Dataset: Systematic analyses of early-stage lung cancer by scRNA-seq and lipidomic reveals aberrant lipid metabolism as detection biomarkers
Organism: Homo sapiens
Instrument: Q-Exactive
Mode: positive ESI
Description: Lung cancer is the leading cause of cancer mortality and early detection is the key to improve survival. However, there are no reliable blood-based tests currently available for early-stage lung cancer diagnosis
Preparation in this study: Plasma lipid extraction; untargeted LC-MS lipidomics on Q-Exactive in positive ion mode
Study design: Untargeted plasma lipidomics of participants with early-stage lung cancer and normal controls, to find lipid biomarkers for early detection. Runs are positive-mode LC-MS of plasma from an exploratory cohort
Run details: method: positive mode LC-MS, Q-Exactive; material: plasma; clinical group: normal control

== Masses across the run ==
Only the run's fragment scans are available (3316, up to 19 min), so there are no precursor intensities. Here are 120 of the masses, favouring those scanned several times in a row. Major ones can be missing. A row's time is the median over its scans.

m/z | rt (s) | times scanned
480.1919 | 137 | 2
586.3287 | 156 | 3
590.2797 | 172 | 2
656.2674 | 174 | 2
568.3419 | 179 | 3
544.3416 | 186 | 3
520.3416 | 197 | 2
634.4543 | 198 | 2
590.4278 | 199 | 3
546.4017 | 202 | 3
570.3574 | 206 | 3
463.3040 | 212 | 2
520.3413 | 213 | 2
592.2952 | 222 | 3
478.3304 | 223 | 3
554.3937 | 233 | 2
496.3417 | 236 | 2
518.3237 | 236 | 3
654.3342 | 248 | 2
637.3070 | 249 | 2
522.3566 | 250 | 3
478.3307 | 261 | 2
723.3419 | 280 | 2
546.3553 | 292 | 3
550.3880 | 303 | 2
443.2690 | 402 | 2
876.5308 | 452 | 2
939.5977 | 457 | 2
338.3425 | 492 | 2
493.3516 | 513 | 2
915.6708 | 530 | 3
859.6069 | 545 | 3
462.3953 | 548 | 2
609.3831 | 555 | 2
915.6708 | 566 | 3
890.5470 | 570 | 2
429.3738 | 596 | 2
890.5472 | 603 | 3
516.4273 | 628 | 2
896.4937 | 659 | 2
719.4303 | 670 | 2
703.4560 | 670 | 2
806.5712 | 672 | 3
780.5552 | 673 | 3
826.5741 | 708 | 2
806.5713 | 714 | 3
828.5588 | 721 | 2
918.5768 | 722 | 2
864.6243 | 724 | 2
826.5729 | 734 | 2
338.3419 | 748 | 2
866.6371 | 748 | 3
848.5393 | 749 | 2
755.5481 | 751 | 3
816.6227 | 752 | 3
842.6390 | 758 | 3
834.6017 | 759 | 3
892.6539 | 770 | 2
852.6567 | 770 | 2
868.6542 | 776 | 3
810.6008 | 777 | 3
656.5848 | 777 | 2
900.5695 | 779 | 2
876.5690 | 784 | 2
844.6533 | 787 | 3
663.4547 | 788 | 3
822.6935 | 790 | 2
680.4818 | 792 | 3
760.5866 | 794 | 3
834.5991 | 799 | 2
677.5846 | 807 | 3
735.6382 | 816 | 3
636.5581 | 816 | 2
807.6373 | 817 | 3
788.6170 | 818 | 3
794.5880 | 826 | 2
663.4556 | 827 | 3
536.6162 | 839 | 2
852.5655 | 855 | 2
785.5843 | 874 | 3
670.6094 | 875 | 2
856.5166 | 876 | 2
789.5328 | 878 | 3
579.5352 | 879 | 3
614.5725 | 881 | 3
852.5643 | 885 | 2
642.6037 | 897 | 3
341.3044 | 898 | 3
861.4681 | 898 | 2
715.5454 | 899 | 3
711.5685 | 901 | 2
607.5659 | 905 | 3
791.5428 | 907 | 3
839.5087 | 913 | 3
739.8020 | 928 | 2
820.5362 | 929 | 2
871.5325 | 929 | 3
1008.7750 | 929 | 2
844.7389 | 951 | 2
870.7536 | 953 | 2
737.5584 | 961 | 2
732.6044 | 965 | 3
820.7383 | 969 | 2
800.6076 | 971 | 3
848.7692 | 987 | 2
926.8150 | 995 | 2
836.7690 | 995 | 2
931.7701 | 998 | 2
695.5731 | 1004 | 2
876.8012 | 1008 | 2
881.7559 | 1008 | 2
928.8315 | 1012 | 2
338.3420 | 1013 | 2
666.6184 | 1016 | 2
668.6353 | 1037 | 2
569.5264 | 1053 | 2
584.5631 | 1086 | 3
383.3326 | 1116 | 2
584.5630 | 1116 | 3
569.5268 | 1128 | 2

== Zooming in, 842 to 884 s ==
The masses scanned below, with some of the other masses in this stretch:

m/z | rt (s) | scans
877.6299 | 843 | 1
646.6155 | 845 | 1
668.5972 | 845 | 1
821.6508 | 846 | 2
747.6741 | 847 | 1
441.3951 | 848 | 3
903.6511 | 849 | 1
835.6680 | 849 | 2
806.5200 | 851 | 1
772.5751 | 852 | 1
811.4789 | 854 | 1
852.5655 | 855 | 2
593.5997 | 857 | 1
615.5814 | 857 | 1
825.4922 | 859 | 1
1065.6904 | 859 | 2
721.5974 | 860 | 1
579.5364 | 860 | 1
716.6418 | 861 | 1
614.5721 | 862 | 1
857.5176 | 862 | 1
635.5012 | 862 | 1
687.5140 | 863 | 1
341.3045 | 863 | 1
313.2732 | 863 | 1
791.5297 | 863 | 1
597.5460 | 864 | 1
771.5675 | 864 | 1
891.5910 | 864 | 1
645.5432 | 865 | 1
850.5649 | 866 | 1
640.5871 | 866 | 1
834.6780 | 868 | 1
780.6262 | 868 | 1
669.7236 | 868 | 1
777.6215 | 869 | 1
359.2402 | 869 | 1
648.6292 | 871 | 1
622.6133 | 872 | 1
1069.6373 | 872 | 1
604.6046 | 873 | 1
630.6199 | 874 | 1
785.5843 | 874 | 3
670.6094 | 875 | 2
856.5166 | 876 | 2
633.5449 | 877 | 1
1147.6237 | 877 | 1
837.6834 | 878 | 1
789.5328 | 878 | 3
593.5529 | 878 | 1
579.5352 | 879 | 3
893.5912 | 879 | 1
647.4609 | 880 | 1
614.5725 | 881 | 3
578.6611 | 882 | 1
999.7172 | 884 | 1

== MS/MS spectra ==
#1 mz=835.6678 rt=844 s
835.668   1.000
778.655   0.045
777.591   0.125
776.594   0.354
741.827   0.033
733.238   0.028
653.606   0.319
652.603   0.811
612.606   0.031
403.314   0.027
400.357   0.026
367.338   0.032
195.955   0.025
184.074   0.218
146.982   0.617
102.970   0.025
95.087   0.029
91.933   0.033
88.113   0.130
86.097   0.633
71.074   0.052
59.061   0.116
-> Likely the lipid SM 42:2;O2 (C47H93N2O6P, [M+Na]+).
Assigned peaks:
835.668 = C47H93N2NaO6P+ (precursor)
778.655 = C47H89NO5P+
777.591 = C43H83N2NaO6P+ loss of C4H10
776.594 = C44H84NNaO6P+ loss of C3H9N
88.113 = C5H14N+
86.097 = C5H12N+
59.061 = C2H7N2+

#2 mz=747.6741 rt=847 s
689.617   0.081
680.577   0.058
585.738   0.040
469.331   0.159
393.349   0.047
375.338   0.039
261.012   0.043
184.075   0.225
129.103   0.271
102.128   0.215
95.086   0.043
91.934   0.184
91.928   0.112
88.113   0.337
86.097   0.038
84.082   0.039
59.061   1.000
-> By mass alone: 102.128 C6H16N+, 88.113 C5H14N+, 59.061 C2H7N2+. No formula scored well. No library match.

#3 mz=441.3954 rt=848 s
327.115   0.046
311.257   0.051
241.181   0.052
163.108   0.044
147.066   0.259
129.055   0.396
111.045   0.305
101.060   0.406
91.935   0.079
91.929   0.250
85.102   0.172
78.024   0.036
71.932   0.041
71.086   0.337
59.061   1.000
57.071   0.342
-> C27H53O4+; most likely C27H52O4 as [M+H]+. No structure assigned. Likely class: Fatty Acyls.
Chance of each structure for C27H52O4 [M+H]+:
CCCCCCCCCCCCCOC(=O)CCCCC(=O)OCCCCCCCC (in silico) (0.14)
something else (0.86)
Assigned peaks:
241.181 = C14H25O3+
147.066 = C6H11O4+
129.055 = C6H9O3+
111.045 = C6H7O2+
101.060 = C5H9O2+
85.102 = C6H13+
71.086 = C5H11+
57.071 = C4H9+

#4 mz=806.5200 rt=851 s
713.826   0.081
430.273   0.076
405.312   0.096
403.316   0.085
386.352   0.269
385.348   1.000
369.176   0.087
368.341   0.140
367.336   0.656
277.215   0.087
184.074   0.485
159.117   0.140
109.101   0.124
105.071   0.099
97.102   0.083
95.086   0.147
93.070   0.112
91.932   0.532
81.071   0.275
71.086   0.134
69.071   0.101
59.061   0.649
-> By mass alone: 159.117 C12H15+, 109.101 C8H13+, 105.071 C8H9+, 97.102 C7H13+, 95.086 C7H11+, 93.070 C7H9+, 81.071 C6H9+, 71.086 C5H11+, 69.071 C5H9+, 59.061 C2H7N2+. No formula scored well. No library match.

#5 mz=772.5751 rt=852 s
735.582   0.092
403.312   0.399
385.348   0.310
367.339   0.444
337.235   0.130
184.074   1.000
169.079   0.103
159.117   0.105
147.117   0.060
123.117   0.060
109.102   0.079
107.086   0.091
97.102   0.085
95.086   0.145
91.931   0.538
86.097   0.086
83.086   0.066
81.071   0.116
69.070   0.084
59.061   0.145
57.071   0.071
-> By mass alone: 147.117 C11H15+, 123.117 C9H15+, 109.102 C8H13+, 107.086 C8H11+, 97.102 C7H13+, 95.086 C7H11+, 86.097 C5H12N+, 83.086 C6H11+, 81.071 C6H9+, 69.070 C5H9+, 59.061 C2H7N2+, 57.071 C4H9+. No formula scored well. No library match.

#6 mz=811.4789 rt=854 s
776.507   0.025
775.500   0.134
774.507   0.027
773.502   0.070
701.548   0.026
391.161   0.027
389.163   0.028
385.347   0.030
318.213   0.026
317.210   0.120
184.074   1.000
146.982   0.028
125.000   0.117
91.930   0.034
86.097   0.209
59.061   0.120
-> By mass alone: 86.097 C5H12N+, 59.061 C2H7N2+. No formula scored well. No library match.

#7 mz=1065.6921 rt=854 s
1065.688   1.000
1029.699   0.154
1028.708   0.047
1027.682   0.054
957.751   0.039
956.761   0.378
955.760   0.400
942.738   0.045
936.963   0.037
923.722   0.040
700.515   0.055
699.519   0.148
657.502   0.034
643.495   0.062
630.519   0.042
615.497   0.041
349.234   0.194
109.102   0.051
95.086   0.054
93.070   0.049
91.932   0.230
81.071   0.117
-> By mass alone: 109.102 C8H13+, 95.086 C7H11+, 93.070 C7H9+, 81.071 C6H9+. No formula scored well. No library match.

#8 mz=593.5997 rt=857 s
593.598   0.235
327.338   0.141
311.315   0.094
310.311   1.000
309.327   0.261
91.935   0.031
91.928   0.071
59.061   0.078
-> [M+H]+ of C38H76N2O2; probably CCCCCCCCCCCCCCCCCC(=O)NCCNC(=O)CCCCCCCCCCCCCCCCC or a near isomer. Likely class: Fatty Acyls.
Assigned peaks:
593.598 = C38H77N2O2+ (precursor)
327.338 = C20H43N2O+
310.311 = C20H40NO+
309.327 = C20H41N2+
59.061 = C2H7N2+

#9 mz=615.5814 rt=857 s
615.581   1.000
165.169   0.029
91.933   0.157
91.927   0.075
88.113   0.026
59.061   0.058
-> Appears at about the same time as scan 8, and together they fit one molecule, C38H76N2O2, as [M+H]+ there and [M+Na]+ here. Going by this scan only: By mass alone: 88.113 C5H14N+, 59.061 C2H7N2+. No formula scored well. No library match.

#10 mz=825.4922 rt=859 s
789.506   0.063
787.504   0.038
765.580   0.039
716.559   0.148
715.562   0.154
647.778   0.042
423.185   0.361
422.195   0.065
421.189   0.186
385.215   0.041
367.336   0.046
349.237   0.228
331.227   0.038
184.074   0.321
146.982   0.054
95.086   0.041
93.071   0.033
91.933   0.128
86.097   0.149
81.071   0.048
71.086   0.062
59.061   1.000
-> By mass alone: 86.097 C5H12N+, 71.086 C5H11+, 59.061 C2H7N2+. No formula scored well. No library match.

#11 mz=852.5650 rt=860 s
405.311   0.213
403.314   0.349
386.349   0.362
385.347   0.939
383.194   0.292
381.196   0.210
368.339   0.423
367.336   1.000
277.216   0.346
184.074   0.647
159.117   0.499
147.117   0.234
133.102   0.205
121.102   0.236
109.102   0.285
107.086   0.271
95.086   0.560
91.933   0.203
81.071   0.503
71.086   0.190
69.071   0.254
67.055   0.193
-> By mass alone: 159.117 C12H15+, 147.117 C11H15+, 133.102 C10H13+, 121.102 C9H13+, 109.102 C8H13+, 107.086 C8H11+, 95.086 C7H11+, 81.071 C6H9+, 71.086 C5H11+, 69.071 C5H9+, 67.055 C5H7+. No formula scored well. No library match.

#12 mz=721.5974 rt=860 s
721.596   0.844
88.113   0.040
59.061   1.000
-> Ion formula C42H82NaO7+; adduct and structure open. Another ion of the same compound would help confirm this. Much of the strong signal is not assigned to this ion.

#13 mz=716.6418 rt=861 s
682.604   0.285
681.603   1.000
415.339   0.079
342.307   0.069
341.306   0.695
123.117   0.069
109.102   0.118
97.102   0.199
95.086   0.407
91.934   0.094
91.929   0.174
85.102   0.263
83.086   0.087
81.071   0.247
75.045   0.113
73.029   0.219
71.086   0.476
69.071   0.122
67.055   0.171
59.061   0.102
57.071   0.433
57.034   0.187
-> C42H86NO7+; most likely C42H82O7 as [M+NH4]+. No structure assigned.
Chance of each structure for C42H82O7 [M+NH4]+:
CCCCCCCCCCCCCCCCCC(=O)OCC(O)COCC(O)COC(=O)CCCCCCCCCCCCCCCCC (0.09)
CCCCCCCCCCCCCCCCCC(=O)OCC(COCC(O)CO)OC(=O)CCCCCCCCCCCCCCCCC (0.07)
CCCCCCCCCCCCCCCCCC(=O)OCC(O)COCC(CO)OC(=O)CCCCCCCCCCCCCCCCC (0.05)
CCCCCCCCCCCCCCCCCC(=O)OC(CO)COCC(CO)OC(=O)CCCCCCCCCCCCCCCCC (0.03)
something else (0.76)
Assigned peaks:
681.603 = C42H81O6+ loss of H2O + NH3
341.306 = C21H41O3+
123.117 = C9H15+
109.102 = C8H13+
97.102 = C7H13+
95.086 = C7H11+
85.102 = C6H13+
83.086 = C6H11+
81.071 = C6H9+
75.045 = C3H7O2+
73.029 = C3H5O2+
71.086 = C5H11+
69.071 = C5H9+
67.055 = C5H7+
57.071 = C4H9+
57.034 = C3H5O+

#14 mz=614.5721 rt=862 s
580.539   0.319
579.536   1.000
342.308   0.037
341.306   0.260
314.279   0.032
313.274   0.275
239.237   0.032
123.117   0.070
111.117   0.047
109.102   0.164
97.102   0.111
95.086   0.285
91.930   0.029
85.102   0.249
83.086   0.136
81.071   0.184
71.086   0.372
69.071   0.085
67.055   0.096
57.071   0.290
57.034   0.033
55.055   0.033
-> The fragments point to diacylglycerol: DG 16:0_18:0, C37H72O5, [M+NH4]+.
Assigned peaks:
579.536 = C37H71O4+ loss of H2O + NH3
341.306 = C21H41O3+
313.274 = C19H37O3+
123.117 = C9H15+
111.117 = C8H15+
109.102 = C8H13+
97.102 = C7H13+
95.086 = C7H11+
85.102 = C6H13+
83.086 = C6H11+
81.071 = C6H9+
71.086 = C5H11+
69.071 = C5H9+
67.055 = C5H7+
57.071 = C4H9+

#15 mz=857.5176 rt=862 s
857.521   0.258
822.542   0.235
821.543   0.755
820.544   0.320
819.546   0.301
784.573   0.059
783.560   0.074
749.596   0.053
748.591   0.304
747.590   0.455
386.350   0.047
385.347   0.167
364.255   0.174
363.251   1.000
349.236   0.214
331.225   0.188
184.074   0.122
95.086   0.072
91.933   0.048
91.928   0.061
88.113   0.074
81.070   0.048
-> Precursor loses HCl to 821.543. By mass alone: 95.086 C7H11+, 88.113 C5H14N+. No formula scored well. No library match.

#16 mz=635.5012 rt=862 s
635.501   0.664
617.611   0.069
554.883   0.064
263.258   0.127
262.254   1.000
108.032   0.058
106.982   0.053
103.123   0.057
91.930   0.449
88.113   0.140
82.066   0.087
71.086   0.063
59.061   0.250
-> Comes out with scan 14, and together they fit one molecule, C37H72O5, as [M+NH4]+ there and [M+K]+ here. The ion is then C37H72KO5+.

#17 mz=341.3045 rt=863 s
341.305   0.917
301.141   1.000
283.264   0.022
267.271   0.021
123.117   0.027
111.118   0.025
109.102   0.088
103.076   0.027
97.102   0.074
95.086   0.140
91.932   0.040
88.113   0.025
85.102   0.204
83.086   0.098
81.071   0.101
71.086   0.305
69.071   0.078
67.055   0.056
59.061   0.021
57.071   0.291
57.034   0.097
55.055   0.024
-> Best ion formula, uncertain: C21H41O3+.
Assigned peaks:
341.305 = C21H41O3+ (precursor)
109.102 = C8H13+
97.102 = C7H13+
95.086 = C7H11+
85.102 = C6H13+
83.086 = C6H11+
81.071 = C6H9+
71.086 = C5H11+
69.071 = C5H9+
67.055 = C5H7+
57.071 = C4H9+
57.034 = C3H5O+

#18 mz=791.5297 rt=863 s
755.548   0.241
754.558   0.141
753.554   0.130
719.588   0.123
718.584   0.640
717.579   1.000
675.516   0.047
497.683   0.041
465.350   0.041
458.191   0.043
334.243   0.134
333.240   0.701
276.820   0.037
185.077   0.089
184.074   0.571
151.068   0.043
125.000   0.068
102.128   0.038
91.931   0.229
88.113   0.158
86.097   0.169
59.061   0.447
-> By mass alone: 88.113 C5H14N+, 86.097 C5H12N+, 59.061 C2H7N2+. No formula scored well. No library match.

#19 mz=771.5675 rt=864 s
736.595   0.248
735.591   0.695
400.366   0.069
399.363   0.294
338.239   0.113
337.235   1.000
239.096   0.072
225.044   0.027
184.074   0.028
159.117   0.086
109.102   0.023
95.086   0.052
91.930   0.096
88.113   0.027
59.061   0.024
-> Precursor loses HCl to 735.591. By mass alone: 159.117 C12H15+, 95.086 C7H11+. No formula scored well. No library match.

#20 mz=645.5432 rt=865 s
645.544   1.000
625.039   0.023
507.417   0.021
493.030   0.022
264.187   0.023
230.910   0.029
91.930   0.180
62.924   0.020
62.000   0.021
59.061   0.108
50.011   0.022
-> Best ion formula, uncertain: C39H74NaO5+. This scan alone may not settle the call.

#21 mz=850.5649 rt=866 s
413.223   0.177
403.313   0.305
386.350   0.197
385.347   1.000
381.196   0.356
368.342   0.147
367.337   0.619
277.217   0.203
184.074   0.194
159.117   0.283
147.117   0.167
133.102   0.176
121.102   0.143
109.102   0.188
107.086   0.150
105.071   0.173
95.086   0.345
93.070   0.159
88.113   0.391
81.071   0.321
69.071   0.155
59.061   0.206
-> By mass alone: 147.117 C11H15+, 133.102 C10H13+, 121.102 C9H13+, 109.102 C8H13+, 107.086 C8H11+, 105.071 C8H9+, 95.086 C7H11+, 93.070 C7H9+, 88.113 C5H14N+, 81.071 C6H9+, 69.071 C5H9+, 59.061 C2H7N2+. No formula scored well. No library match.

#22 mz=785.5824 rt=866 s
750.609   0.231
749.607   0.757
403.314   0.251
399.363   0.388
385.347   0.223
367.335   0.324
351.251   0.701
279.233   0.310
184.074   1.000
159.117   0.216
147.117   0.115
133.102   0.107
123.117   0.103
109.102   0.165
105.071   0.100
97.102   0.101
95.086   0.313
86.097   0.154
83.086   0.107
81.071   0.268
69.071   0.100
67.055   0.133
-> Precursor loses HCl to 749.607. By mass alone: 159.117 C12H15+, 147.117 C11H15+, 133.102 C10H13+, 123.117 C9H15+, 109.102 C8H13+, 105.071 C8H9+, 97.102 C7H13+, 95.086 C7H11+, 86.097 C5H12N+, 83.086 C6H11+, 81.071 C6H9+, 69.071 C5H9+, 67.055 C5H7+. No formula scored well. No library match.

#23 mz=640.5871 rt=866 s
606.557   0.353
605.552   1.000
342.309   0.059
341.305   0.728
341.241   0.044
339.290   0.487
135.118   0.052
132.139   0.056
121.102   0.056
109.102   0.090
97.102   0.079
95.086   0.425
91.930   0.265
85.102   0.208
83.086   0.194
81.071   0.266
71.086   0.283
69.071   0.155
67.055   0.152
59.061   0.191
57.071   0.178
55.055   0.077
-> The fragments point to diacylglycerol: DG 18:0_18:1, C39H74O5, [M+NH4]+.
Assigned peaks:
605.552 = C39H73O4+ loss of H2O + NH3
341.305 = C21H41O3+
339.290 = C21H39O3+
135.118 = C10H15+
132.139 = C7H18NO+
121.102 = C9H13+
109.102 = C8H13+
97.102 = C7H13+
95.086 = C7H11+
85.102 = C6H13+
83.086 = C6H11+
81.071 = C6H9+
71.086 = C5H11+
69.071 = C5H9+
67.055 = C5H7+
57.071 = C4H9+
55.055 = C4H7+

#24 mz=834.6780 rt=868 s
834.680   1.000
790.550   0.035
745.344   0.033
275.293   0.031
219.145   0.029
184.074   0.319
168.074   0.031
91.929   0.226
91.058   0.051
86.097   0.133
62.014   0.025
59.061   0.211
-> By mass alone: 86.097 C5H12N+, 59.061 C2H7N2+. No formula scored well. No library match.

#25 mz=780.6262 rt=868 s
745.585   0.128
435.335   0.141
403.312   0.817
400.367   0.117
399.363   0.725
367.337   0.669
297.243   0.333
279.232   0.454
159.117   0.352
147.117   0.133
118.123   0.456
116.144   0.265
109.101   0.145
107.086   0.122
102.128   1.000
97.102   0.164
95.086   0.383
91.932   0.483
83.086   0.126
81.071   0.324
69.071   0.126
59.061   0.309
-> By mass alone: 159.117 C12H15+, 147.117 C11H15+, 118.123 C6H16NO+, 116.144 C7H18N+, 109.101 C8H13+, 107.086 C8H11+, 102.128 C6H16N+, 97.102 C7H13+, 95.086 C7H11+, 83.086 C6H11+, 81.071 C6H9+, 69.071 C5H9+, 59.061 C2H7N2+. No formula scored well. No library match.

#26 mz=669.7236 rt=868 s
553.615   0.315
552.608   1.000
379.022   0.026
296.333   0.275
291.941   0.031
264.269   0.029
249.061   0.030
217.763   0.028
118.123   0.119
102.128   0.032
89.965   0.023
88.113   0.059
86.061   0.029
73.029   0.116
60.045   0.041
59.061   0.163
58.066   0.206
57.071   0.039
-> By mass alone: 118.123 C6H16NO+, 88.113 C5H14N+, 73.029 C3H5O2+, 59.061 C2H7N2+, 58.066 C3H8N+. No formula scored well. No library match.

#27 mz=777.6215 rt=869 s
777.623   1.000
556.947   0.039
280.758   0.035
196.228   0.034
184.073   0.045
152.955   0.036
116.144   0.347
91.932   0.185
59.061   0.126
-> By mass alone: 116.144 C7H18N+, 59.061 C2H7N2+. No formula scored well. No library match.

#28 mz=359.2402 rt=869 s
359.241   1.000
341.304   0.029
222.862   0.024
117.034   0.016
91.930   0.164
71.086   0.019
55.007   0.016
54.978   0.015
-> Ion formula C17H36NaO6+; adduct and structure open. Another ion of the same compound would help confirm this.

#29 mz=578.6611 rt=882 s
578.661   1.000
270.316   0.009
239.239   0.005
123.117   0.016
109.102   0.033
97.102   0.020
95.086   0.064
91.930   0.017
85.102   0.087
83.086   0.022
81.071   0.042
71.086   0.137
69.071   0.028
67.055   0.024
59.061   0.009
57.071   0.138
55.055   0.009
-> Ion formula C40H84N+; adduct and structure open. Likely class: Organonitrogen compounds.
Assigned peaks:
578.661 = C40H84N+ (precursor)
270.316 = C18H40N+
97.102 = C7H13+
85.102 = C6H13+
83.086 = C6H11+
71.086 = C5H11+
69.071 = C5H9+
57.071 = C4H9+
55.055 = C4H7+

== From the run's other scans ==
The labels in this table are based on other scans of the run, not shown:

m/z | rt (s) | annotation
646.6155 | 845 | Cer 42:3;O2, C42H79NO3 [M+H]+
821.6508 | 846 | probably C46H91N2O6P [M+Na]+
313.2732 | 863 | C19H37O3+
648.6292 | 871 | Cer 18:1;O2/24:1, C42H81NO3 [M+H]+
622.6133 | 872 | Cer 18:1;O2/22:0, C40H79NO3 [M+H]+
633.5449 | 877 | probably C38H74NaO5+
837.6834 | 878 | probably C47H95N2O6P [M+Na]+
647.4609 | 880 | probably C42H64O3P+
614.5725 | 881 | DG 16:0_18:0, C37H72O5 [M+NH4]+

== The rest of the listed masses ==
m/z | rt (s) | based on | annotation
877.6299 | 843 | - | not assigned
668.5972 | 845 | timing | probably [M+Na]+ of the molecule that gives 646.6155 (Cer 42:3;O2)
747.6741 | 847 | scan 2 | not assigned
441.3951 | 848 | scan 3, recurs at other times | probably C27H52O4 [M+H]+ (perhaps background, or a peak's tail)
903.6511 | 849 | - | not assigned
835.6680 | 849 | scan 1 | likely SM 42:2;O2, C47H93N2O6P [M+Na]+
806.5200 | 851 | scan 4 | not assigned
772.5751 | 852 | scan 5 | not assigned
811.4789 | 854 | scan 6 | not assigned
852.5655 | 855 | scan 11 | not assigned
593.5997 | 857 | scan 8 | likely CCCCCCCCCCCCCCCCCC(=O)NCCNC(=O)CCCCCCCCCCCCCCCCC or an isomer, C38H76N2O2 [M+H]+, usually a lab contaminant
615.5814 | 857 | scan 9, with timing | probably [M+Na]+ of the molecule that gives 593.5997 (C38H76N2O2), usually a lab contaminant
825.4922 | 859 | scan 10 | not assigned
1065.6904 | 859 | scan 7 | not assigned
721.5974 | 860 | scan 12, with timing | probably [M+Na]+ of the molecule that gives 716.6418 (C42H82O7)
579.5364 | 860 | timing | probably [M+H-H2O]+ of the molecule that gives 614.5721 (DG 16:0_18:0)
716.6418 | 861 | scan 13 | probably C42H82O7 [M+NH4]+
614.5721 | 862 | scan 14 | DG 16:0_18:0, C37H72O5 [M+NH4]+
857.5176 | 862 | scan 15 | not assigned
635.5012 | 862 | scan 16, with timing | probably [M+K]+ of the molecule that gives 614.5721 (DG 16:0_18:0)
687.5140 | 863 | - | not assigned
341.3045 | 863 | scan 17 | tentatively C21H41O3+
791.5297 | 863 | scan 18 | not assigned
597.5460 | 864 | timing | probably [M+H]+ of the molecule that gives 614.5721 (DG 16:0_18:0)
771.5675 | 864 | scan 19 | not assigned
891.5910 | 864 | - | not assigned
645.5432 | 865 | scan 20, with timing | probably [M+Na]+ of the molecule that gives 640.5871 (DG 18:0_18:1)
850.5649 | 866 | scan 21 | not assigned
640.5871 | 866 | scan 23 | DG 18:0_18:1, C39H74O5 [M+NH4]+
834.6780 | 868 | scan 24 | not assigned
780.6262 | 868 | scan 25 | not assigned
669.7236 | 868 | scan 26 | not assigned
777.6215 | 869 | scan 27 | not assigned
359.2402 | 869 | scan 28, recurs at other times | probably C17H36NaO6+ (perhaps background, or a peak's tail)
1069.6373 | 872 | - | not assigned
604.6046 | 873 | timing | probably [M+H-H2O]+ of the molecule that gives 622.6133 (Cer 18:1;O2/22:0)
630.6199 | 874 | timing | probably [M+H-H2O]+ of the molecule that gives 648.6292 (Cer 18:1;O2/24:1)
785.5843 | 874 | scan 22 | not assigned
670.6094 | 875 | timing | probably [M+Na]+ of the molecule that gives 648.6292 (Cer 18:1;O2/24:1)
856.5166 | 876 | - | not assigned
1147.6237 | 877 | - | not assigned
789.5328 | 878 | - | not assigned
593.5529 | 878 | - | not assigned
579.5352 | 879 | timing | probably [M+H-H2O]+ of the molecule that gives 614.5725 (DG 16:0_18:0)
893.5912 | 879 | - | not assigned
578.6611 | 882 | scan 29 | C40H84N+
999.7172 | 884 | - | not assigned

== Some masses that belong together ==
- At 845 s, 2 masses probably come from one molecule, Cer 42:3;O2 (C42H79NO3): 646.6155 [M+H]+ and 668.5972 [M+Na]+.
- At 857 s, 2 masses probably come from one molecule, likely CCCCCCCCCCCCCCCCCC(=O)NCCNC(=O)CCCCCCCCCCCCCCCCC or an isomer (C38H76N2O2), usually a lab contaminant: 593.5997 [M+H]+ and 615.5814 [M+Na]+.
- At 861 s, 2 masses probably come from one molecule, C42H82O7: 716.6418 [M+NH4]+ and 721.5974 [M+Na]+.
- At 862 s, 4 masses probably come from one molecule, DG 16:0_18:0 (C37H72O5): 614.5721 [M+NH4]+, 597.5460 [M+H]+, 635.5012 [M+K]+ and 579.5364 [M+H-H2O]+.
- At 866 s, 2 masses probably come from one molecule, DG 18:0_18:1 (C39H74O5): 640.5871 [M+NH4]+ and 645.5432 [M+Na]+.
- At 871 s, 3 masses probably come from one molecule, Cer 18:1;O2/24:1 (C42H81NO3): 648.6292 [M+H]+, 670.6094 [M+Na]+ and 630.6199 [M+H-H2O]+.
- At 872 s, 2 masses probably come from one molecule, Cer 18:1;O2/22:0 (C40H79NO3): 622.6133 [M+H]+ and 604.6046 [M+H-H2O]+.
- At 881 s, 2 masses probably come from one molecule, DG 16:0_18:0 (C37H72O5): 614.5725 [M+NH4]+ and 579.5352 [M+H-H2O]+.